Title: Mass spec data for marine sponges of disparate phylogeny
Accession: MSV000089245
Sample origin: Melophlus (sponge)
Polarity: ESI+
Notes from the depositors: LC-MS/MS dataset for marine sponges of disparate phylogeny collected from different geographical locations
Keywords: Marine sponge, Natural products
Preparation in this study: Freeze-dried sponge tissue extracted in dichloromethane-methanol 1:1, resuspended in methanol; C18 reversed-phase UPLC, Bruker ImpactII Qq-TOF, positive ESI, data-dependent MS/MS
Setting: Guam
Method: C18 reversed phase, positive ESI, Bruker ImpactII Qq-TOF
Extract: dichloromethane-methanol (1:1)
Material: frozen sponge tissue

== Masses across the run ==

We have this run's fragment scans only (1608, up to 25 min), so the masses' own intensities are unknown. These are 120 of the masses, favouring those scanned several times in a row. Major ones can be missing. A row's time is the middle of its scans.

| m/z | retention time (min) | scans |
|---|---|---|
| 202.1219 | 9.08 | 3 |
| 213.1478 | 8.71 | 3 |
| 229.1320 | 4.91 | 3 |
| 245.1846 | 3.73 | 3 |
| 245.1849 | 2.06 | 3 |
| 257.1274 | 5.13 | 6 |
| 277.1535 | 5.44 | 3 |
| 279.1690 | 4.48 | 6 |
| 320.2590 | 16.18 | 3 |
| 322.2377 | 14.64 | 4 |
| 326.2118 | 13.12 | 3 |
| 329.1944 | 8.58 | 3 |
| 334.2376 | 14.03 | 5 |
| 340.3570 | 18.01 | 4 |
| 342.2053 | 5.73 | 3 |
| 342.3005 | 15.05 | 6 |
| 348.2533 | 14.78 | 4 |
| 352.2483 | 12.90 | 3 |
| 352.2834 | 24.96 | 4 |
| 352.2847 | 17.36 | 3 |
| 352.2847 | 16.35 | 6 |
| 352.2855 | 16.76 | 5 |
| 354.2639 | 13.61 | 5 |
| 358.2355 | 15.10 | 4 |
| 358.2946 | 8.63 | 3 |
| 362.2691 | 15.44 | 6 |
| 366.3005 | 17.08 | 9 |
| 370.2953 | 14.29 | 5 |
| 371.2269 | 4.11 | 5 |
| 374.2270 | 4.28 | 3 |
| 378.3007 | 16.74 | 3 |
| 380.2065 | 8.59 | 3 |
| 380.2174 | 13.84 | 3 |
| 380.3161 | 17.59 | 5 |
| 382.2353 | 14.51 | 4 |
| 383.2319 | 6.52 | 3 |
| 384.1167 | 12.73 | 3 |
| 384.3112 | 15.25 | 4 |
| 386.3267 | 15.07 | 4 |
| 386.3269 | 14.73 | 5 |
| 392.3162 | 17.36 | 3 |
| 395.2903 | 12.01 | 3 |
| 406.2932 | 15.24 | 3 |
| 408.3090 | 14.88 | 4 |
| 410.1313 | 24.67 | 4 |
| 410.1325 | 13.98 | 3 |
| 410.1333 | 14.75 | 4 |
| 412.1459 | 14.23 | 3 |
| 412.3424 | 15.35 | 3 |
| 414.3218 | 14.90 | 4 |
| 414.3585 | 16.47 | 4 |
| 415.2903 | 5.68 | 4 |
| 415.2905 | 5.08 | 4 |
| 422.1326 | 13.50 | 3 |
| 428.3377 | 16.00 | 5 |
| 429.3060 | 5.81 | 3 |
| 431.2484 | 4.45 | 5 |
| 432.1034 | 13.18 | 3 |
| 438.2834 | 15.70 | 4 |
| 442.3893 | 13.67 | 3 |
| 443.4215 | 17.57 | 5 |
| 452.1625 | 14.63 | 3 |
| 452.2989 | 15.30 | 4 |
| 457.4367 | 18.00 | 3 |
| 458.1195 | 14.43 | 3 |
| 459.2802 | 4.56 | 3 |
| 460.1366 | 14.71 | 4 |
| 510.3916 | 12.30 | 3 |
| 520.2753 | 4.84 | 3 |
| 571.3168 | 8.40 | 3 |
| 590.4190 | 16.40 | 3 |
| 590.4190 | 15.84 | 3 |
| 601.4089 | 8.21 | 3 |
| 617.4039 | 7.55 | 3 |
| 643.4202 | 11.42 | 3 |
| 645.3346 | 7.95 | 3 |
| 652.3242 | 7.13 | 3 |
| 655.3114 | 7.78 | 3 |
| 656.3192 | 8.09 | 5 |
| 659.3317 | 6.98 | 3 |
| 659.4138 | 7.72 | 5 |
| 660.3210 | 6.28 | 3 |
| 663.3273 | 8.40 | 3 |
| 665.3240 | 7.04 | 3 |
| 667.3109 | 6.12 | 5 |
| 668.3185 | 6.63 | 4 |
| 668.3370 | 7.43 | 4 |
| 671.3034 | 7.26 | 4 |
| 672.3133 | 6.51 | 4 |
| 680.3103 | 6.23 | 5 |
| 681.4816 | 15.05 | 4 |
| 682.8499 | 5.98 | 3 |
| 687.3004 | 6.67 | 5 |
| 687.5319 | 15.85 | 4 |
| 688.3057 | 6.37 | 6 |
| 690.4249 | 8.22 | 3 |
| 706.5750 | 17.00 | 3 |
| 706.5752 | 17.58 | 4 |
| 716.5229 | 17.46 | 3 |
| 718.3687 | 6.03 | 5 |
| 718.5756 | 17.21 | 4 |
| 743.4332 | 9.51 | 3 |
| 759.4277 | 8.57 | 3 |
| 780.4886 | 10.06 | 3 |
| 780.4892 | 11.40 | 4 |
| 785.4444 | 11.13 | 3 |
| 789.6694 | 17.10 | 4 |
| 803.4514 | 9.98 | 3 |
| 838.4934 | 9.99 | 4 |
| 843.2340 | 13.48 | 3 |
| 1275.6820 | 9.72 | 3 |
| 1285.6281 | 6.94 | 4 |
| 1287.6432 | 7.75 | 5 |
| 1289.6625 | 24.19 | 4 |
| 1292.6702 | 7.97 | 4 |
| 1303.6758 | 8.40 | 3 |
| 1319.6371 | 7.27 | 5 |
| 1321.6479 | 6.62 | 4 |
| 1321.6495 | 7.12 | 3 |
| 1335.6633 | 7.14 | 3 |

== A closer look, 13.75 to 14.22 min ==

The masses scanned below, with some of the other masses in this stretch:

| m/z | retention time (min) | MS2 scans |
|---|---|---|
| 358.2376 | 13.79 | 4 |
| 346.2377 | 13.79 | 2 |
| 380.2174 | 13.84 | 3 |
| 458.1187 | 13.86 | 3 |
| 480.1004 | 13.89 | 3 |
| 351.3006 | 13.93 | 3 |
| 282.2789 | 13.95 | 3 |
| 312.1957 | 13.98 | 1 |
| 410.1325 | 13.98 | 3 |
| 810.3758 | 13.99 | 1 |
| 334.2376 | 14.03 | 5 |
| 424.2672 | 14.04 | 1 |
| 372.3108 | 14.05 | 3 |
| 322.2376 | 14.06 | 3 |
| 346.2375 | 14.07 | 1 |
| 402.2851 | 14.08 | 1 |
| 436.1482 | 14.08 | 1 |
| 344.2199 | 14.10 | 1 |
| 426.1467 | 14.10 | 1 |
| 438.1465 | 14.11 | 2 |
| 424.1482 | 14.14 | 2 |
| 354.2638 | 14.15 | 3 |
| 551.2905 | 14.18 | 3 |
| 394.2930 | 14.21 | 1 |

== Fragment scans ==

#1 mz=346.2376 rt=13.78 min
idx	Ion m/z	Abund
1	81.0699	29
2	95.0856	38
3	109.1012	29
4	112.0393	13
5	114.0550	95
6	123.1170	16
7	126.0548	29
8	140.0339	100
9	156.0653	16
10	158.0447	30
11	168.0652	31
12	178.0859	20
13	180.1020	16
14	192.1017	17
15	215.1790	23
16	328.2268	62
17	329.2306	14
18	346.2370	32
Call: C21H32NO3+; most likely C21H31NO3 as [M+H]+. No structure assigned. Confidence 0.88.
Peak assignments:
81.0699: C6H9+
95.0856: C7H11+
109.1012: C8H13+
112.0393: C5H6NO2+
114.0550: C5H8NO2+
123.1170: C9H15+
126.0548: C6H8NO2+
140.0339: C6H6NO3+
156.0653: C7H10NO3+
168.0652: C8H10NO3+
178.0859: C10H12NO2+
180.1020: C10H14NO2+
192.1017: C11H14NO2+
215.1790: C16H23+
328.2268: C21H30NO2+ (H2O lost)
346.2370: C21H32NO3+ precursor

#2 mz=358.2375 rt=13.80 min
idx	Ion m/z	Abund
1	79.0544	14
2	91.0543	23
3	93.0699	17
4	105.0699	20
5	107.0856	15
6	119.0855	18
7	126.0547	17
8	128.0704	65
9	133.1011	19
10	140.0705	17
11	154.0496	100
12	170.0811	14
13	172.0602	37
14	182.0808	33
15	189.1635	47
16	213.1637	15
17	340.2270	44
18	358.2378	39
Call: C22H32NO3+; most likely C22H31NO3 as [M+H]+. No structure assigned. Confidence 0.96.
Peak assignments:
79.0544: C6H7+
91.0543: C7H7+
93.0699: C7H9+
105.0699: C8H9+
107.0856: C8H11+
119.0855: C9H11+
126.0547: C6H8NO2+
128.0704: C6H10NO2+
133.1011: C10H13+
140.0705: C7H10NO2+
154.0496: C7H8NO3+
170.0811: C8H12NO3+
182.0808: C9H12NO3+
189.1635: C14H21+
213.1637: C16H21+
340.2270: C22H30NO2+ (H2O lost)
358.2378: C22H32NO3+ precursor

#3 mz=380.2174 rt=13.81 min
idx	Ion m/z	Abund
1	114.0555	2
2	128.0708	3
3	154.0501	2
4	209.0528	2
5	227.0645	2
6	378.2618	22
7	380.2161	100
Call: Appears at about the same time as scan 2, and the two masses fit one molecule, C22H31NO3, as [M+H]+ there and [M+Na]+ here. So this ion is probably C22H31NNaO3+.

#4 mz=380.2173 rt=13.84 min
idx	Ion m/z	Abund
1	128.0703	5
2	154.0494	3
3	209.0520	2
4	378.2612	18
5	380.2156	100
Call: Comes out with scan 2, and together they fit one molecule, C22H31NO3, as [M+H]+ there and [M+Na]+ here. The ion is then C22H31NNaO3+.

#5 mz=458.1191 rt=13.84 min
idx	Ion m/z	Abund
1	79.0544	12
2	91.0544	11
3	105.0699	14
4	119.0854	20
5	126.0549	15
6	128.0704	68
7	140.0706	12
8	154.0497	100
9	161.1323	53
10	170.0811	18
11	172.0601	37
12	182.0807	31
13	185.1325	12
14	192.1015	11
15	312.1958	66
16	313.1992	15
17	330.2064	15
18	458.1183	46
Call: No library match. No confident formula. By mass alone: 161.1323 C12H17+, 119.0854 C9H11+, 105.0699 C8H9+, 91.0544 C7H7+, 79.0544 C6H7+.

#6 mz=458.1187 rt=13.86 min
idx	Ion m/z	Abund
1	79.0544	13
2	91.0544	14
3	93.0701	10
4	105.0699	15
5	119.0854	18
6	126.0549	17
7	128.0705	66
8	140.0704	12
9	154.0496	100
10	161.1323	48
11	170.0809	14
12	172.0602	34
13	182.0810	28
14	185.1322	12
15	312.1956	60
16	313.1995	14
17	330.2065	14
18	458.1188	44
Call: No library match. No confident formula. By mass alone: 161.1323 C12H17+, 119.0854 C9H11+, 105.0699 C8H9+, 93.0701 C7H9+, 91.0544 C7H7+, 79.0544 C6H7+.

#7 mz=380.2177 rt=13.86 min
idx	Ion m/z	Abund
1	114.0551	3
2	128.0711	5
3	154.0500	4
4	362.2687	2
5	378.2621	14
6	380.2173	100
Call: Comes out with scan 2, and together they fit one molecule, C22H31NO3, as [M+H]+ there and [M+Na]+ here. That would make the ion C22H31NNaO3+.

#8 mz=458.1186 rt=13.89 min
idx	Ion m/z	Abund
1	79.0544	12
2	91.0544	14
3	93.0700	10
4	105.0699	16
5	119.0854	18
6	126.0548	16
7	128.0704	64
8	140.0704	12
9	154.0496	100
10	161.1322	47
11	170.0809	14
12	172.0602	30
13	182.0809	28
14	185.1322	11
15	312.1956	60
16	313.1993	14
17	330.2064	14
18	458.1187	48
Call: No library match. No confident formula. By mass alone: 161.1322 C12H17+, 119.0854 C9H11+, 105.0699 C8H9+, 93.0700 C7H9+, 91.0544 C7H7+, 79.0544 C6H7+.

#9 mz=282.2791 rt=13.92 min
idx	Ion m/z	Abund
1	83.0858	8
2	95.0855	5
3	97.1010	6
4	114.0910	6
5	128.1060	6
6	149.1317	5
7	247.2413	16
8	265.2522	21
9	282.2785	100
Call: Tentatively the lipid FA 18:1 amide (C18H35NO, [M+H]+). Confidence 0.57.
Peak assignments:
83.0858: C6H11+
95.0855: C7H11+
97.1010: C7H13+
114.0910: C6H12NO+
128.1060: C7H14NO+
149.1317: C11H17+
247.2413: C18H31+ (H2O + NH3 lost)
265.2522: C18H33O+ (NH3 lost)
282.2785: C18H36NO+ precursor

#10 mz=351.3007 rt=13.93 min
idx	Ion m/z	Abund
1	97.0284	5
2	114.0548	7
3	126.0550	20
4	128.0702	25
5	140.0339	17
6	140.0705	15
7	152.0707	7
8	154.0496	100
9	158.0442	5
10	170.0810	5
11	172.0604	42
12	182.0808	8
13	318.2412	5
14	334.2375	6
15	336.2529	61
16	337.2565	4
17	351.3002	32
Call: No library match. No confident formula. By mass alone: 152.0707 C8H10NO2+, 140.0339 C6H6NO3+, 114.0548 C5H8NO2+.

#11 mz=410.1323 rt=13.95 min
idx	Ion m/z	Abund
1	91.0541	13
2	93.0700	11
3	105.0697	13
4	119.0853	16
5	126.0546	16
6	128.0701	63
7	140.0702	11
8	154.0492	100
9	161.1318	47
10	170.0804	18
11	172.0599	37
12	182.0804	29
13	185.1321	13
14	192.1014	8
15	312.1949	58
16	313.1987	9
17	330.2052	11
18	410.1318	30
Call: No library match. No confident formula. By mass alone: 161.1318 C12H17+, 119.0853 C9H11+, 105.0697 C8H9+, 93.0700 C7H9+, 91.0541 C7H7+.

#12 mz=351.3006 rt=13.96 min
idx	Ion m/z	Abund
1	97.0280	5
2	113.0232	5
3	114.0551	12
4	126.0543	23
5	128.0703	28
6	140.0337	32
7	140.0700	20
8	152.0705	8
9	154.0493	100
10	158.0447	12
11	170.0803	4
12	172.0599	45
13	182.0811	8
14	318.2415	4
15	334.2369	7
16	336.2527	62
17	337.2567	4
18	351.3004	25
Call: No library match. No confident formula. By mass alone: 140.0337 C6H6NO3+, 114.0551 C5H8NO2+.

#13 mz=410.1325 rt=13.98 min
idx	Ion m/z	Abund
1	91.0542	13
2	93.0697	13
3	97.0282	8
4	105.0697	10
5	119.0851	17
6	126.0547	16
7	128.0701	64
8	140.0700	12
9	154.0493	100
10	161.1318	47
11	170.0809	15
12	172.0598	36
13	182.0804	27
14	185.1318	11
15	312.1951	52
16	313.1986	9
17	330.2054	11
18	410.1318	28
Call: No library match. No confident formula. By mass alone: 161.1318 C12H17+, 119.0851 C9H11+, 105.0697 C8H9+, 93.0697 C7H9+, 91.0542 C7H7+.

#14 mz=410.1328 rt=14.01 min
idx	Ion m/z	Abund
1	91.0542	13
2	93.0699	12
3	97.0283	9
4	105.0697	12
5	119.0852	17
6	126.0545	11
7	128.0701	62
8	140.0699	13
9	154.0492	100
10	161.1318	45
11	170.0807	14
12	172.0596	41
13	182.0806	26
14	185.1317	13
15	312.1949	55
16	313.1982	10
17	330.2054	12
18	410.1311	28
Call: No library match. No confident formula. By mass alone: 161.1318 C12H17+, 119.0852 C9H11+, 105.0697 C8H9+, 93.0699 C7H9+, 91.0542 C7H7+.

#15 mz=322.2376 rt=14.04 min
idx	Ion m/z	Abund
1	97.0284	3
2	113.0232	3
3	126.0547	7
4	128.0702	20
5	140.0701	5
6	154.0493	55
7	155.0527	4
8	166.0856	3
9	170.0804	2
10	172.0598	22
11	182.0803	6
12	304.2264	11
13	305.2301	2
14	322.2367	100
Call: C19H32NO3+; most likely C19H31NO3 as [M+H]+. No structure assigned. Confidence 0.76.
Peak assignments:
97.0284: C5H5O2+
113.0232: C5H5O3+
126.0547: C6H8NO2+
128.0702: C6H10NO2+
140.0701: C7H10NO2+
154.0493: C7H8NO3+
166.0856: C9H12NO2+
170.0804: C8H12NO3+
182.0803: C9H12NO3+
304.2264: C19H30NO2+ (H2O lost)
322.2367: C19H32NO3+ precursor

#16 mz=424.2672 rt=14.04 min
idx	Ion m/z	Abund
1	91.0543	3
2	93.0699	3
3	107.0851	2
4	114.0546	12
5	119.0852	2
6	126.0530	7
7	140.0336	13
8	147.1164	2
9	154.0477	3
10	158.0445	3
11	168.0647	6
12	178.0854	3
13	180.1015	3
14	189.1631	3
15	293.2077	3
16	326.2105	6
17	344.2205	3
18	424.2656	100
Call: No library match. No confident formula. By mass alone: 147.1164 C11H15+, 140.0336 C6H6NO3+, 119.0852 C9H11+, 114.0546 C5H8NO2+, 107.0851 C8H11+, 93.0699 C7H9+, 91.0543 C7H7+.

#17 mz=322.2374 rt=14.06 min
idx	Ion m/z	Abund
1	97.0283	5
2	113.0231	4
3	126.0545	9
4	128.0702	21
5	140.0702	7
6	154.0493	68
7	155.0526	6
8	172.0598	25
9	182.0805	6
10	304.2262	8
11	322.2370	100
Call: C19H32NO3+; most likely C19H31NO3 as [M+H]+. No structure assigned. Confidence 0.76.
Peak assignments:
97.0283: C5H5O2+
113.0231: C5H5O3+
126.0545: C6H8NO2+
128.0702: C6H10NO2+
140.0702: C7H10NO2+
154.0493: C7H8NO3+
182.0805: C9H12NO3+
304.2262: C19H30NO2+ (H2O lost)
322.2370: C19H32NO3+ precursor

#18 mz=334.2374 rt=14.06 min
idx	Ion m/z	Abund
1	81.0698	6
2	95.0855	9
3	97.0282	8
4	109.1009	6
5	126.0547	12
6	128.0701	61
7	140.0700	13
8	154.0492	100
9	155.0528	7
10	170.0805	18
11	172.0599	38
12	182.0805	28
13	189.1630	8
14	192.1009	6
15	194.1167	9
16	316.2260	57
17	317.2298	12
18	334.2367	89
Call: The ion is C20H32NO3+. Confidence 1.00.
Peak assignments:
81.0698: C6H9+
95.0855: C7H11+
97.0282: C5H5O2+
109.1009: C8H13+
126.0547: C6H8NO2+
128.0701: C6H10NO2+
140.0700: C7H10NO2+
154.0492: C7H8NO3+
170.0805: C8H12NO3+
182.0805: C9H12NO3+
189.1630: C14H21+
192.1009: C11H14NO2+
194.1167: C11H16NO2+
316.2260: C20H30NO2+ (H2O lost)
334.2367: C20H32NO3+ precursor

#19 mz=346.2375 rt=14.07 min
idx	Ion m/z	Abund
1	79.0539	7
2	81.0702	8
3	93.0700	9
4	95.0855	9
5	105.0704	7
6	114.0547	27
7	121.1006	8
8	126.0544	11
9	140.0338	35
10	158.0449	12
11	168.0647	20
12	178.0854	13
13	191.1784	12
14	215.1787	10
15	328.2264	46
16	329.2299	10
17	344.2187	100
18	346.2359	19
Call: C21H32NO3+; most likely C21H31NO3 as [M+H]+. No structure assigned. Confidence 0.84.
Peak assignments:
79.0539: C6H7+
81.0702: C6H9+
93.0700: C7H9+
95.0855: C7H11+
105.0704: C8H9+
114.0547: C5H8NO2+
121.1006: C9H13+
126.0544: C6H8NO2+
140.0338: C6H6NO3+
168.0647: C8H10NO3+
178.0854: C10H12NO2+
191.1784: C14H23+
215.1787: C16H23+
328.2264: C21H30NO2+ (H2O lost)
346.2359: C21H32NO3+ precursor

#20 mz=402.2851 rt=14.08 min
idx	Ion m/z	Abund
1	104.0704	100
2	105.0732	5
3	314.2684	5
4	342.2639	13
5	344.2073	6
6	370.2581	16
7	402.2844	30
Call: Tentative composition C21H40NO6+. Confidence 0.61. Likely class: Carboxylic acids and derivatives.
Peak assignments:
104.0704: C4H10NO2+
314.2684: C18H36NO3+ (C3H4O3 lost)
342.2639: C19H36NO4+ (C2H4O2 lost)
344.2073: C17H30NO6+ (C4H10 lost)
370.2581: C20H36NO5+ (CH4O lost)
402.2844: C21H40NO6+ precursor

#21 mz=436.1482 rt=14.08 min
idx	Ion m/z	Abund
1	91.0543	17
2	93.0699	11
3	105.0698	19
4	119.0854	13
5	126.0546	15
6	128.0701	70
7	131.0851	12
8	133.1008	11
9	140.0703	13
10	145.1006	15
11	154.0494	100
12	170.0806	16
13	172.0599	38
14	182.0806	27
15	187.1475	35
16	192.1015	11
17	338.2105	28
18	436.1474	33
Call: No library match. Ranked ion formulas (unconfirmed): C23H22N3O6+ 0.57; C21H27NO7P+ 0.32. The first would be C23H21N3O6 as [M+H]+. Assuming C23H22N3O6+: fragments: 192.1015 C11H14NO2+, 182.0806 C9H12NO3+, 172.0599 C7H10NO4+, 170.0806 C8H12NO3+, 154.0494 C7H8NO3+, 145.1006 C11H13+, 140.0703 C7H10NO2+, 133.1008 C10H13+, 131.0851 C10H11+, 128.0701 C6H10NO2+, 126.0546 C6H8NO2+, 119.0854 C9H11+, 105.0698 C8H9+, 93.0699 C7H9+, 91.0543 C7H7+.

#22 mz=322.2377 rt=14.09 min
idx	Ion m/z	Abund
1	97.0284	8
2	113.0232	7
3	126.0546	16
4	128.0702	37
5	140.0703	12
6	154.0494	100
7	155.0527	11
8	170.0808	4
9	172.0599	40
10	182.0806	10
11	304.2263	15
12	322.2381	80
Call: C19H32NO3+; most likely C19H31NO3 as [M+H]+. No structure assigned. Confidence 0.76.
Peak assignments:
97.0284: C5H5O2+
113.0232: C5H5O3+
126.0546: C6H8NO2+
128.0702: C6H10NO2+
140.0703: C7H10NO2+
154.0494: C7H8NO3+
170.0808: C8H12NO3+
182.0806: C9H12NO3+
304.2263: C19H30NO2+ (H2O lost)
322.2381: C19H32NO3+ precursor

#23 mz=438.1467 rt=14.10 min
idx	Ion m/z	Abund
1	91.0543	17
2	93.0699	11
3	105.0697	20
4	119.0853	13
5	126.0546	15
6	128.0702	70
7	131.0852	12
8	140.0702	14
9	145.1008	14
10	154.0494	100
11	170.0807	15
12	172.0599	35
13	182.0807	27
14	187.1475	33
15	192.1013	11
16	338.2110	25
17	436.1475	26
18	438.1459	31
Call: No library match. Ranked ion formulas (unconfirmed): C23H24N3O4S+ 0.32. By mass alone: 145.1008 C11H13+, 131.0852 C10H11+, 119.0853 C9H11+, 105.0697 C8H9+, 93.0699 C7H9+, 91.0543 C7H7+.

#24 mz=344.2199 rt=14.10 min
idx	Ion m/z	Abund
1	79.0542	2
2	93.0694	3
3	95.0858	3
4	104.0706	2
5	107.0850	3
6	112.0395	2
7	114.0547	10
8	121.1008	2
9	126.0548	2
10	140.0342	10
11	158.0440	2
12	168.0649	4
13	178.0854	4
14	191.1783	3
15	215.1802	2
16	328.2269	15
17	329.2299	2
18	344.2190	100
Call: Comes out with scan 15, and together they fit one molecule, C19H31NO3, as [M+H]+ there and [M+Na]+ here. So this ion is probably C19H31NNaO3+.
Peak assignments:
79.0542: C6H7+
93.0694: C7H9+
95.0858: C7H11+
104.0706: C4H10NO2+
107.0850: C8H11+
112.0395: C5H6NO2+
114.0547: C5H8NO2+
121.1008: C9H13+
126.0548: C6H8NO2+
140.0342: C6H6NO3+
168.0649: C8H10NO3+
178.0854: C10H12NO2+
191.1783: C14H23+
215.1802: C16H23+
344.2190: C19H31NNaO3+ precursor

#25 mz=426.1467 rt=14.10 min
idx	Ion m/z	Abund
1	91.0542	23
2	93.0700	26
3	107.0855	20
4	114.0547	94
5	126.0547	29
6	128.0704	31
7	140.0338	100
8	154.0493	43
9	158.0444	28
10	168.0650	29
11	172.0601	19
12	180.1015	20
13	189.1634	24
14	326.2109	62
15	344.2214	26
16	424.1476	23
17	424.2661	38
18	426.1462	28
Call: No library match. No confident formula. By mass alone: 140.0338 C6H6NO3+, 114.0547 C5H8NO2+, 107.0855 C8H11+, 93.0700 C7H9+, 91.0542 C7H7+.

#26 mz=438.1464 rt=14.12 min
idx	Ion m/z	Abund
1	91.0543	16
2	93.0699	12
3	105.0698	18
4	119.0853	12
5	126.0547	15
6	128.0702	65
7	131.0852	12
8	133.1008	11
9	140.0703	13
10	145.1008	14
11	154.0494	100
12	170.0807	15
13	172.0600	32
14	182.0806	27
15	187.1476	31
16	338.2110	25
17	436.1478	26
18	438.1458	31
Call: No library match. Ranked ion formulas (unconfirmed): C23H24N3O4S+ 0.33. By mass alone: 145.1008 C11H13+, 133.1008 C10H13+, 131.0852 C10H11+, 119.0853 C9H11+, 105.0698 C8H9+, 93.0699 C7H9+, 91.0543 C7H7+.

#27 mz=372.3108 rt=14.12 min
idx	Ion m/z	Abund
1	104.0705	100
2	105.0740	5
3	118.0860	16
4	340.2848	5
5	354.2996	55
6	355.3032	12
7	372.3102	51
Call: The ion is C21H42NO4+. Confidence 1.00. Likely class: Carboxylic acids and derivatives.
Peak assignments:
104.0705: C4H10NO2+
118.0860: C5H12NO2+
340.2848: C20H38NO3+ (CH4O lost)
354.2996: C21H40NO3+ (H2O lost)
372.3102: C21H42NO4+ precursor

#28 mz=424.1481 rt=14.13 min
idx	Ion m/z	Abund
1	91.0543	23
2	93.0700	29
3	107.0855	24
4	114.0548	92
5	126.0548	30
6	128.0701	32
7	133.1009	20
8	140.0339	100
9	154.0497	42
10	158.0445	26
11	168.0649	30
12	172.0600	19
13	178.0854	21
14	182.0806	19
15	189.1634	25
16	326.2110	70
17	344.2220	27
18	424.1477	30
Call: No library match. No confident formula. By mass alone: 140.0339 C6H6NO3+, 133.1009 C10H13+, 114.0548 C5H8NO2+, 107.0855 C8H11+, 93.0700 C7H9+, 91.0543 C7H7+.

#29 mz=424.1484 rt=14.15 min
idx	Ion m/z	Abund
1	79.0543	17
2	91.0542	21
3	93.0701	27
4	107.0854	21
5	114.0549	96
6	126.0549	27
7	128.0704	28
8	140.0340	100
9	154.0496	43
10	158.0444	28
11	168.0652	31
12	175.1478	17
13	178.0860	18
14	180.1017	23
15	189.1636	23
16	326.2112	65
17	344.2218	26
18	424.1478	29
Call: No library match. No confident formula. By mass alone: 140.0340 C6H6NO3+, 114.0549 C5H8NO2+, 107.0854 C8H11+, 93.0701 C7H9+, 91.0542 C7H7+, 79.0543 C6H7+.

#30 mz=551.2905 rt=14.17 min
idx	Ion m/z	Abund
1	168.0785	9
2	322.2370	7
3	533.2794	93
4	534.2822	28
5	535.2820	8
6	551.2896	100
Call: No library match. Ranked ion formulas (unconfirmed): C33H40N2NaO4+ 0.49; C35H39N2O4+ 0.15. Neutral losses: H2O to 533.2794.

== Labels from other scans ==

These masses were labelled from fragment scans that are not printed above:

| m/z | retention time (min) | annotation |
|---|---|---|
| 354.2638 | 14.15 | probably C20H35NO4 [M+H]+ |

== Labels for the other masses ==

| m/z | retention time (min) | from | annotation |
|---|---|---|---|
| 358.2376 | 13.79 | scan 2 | probably C22H31NO3 [M+H]+ |
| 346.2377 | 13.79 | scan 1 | probably C21H31NO3 [M+H]+ |
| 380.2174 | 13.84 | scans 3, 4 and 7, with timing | probably [M+Na]+ of the molecule that gives 358.2376 (C22H31NO3) |
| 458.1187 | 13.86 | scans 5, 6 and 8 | unknown |
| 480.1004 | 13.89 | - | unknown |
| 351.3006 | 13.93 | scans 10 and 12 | unknown |
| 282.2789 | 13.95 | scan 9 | tentatively FA 18:1 amide, C18H35NO [M+H]+, usually a lab contaminant |
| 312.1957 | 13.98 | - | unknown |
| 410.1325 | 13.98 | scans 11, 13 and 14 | unknown |
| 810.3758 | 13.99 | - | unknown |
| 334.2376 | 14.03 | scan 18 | C20H32NO3+ |
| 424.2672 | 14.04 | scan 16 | unknown |
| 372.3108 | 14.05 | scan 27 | C21H42NO4+ |
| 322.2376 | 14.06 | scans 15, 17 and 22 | probably C19H31NO3 [M+H]+ |
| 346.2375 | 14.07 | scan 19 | probably C21H31NO3 [M+H]+ |
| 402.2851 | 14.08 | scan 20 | tentatively C21H40NO6+ |
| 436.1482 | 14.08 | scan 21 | unknown |
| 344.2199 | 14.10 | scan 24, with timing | probably [M+Na]+ of the molecule that gives 322.2376 (C19H31NO3) |
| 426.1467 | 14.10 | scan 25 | unknown |
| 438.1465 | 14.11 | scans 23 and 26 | unknown |
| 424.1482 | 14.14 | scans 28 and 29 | unknown |
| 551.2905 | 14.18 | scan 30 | unknown |
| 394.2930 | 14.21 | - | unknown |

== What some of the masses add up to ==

- At 13.79 min, 2 masses probably come from one molecule, C22H31NO3: 358.2376 [M+H]+ and 380.2174 [M+Na]+.
- At 14.06 min, 2 masses probably come from one molecule, C19H31NO3: 322.2376 [M+H]+ and 344.2199 [M+Na]+.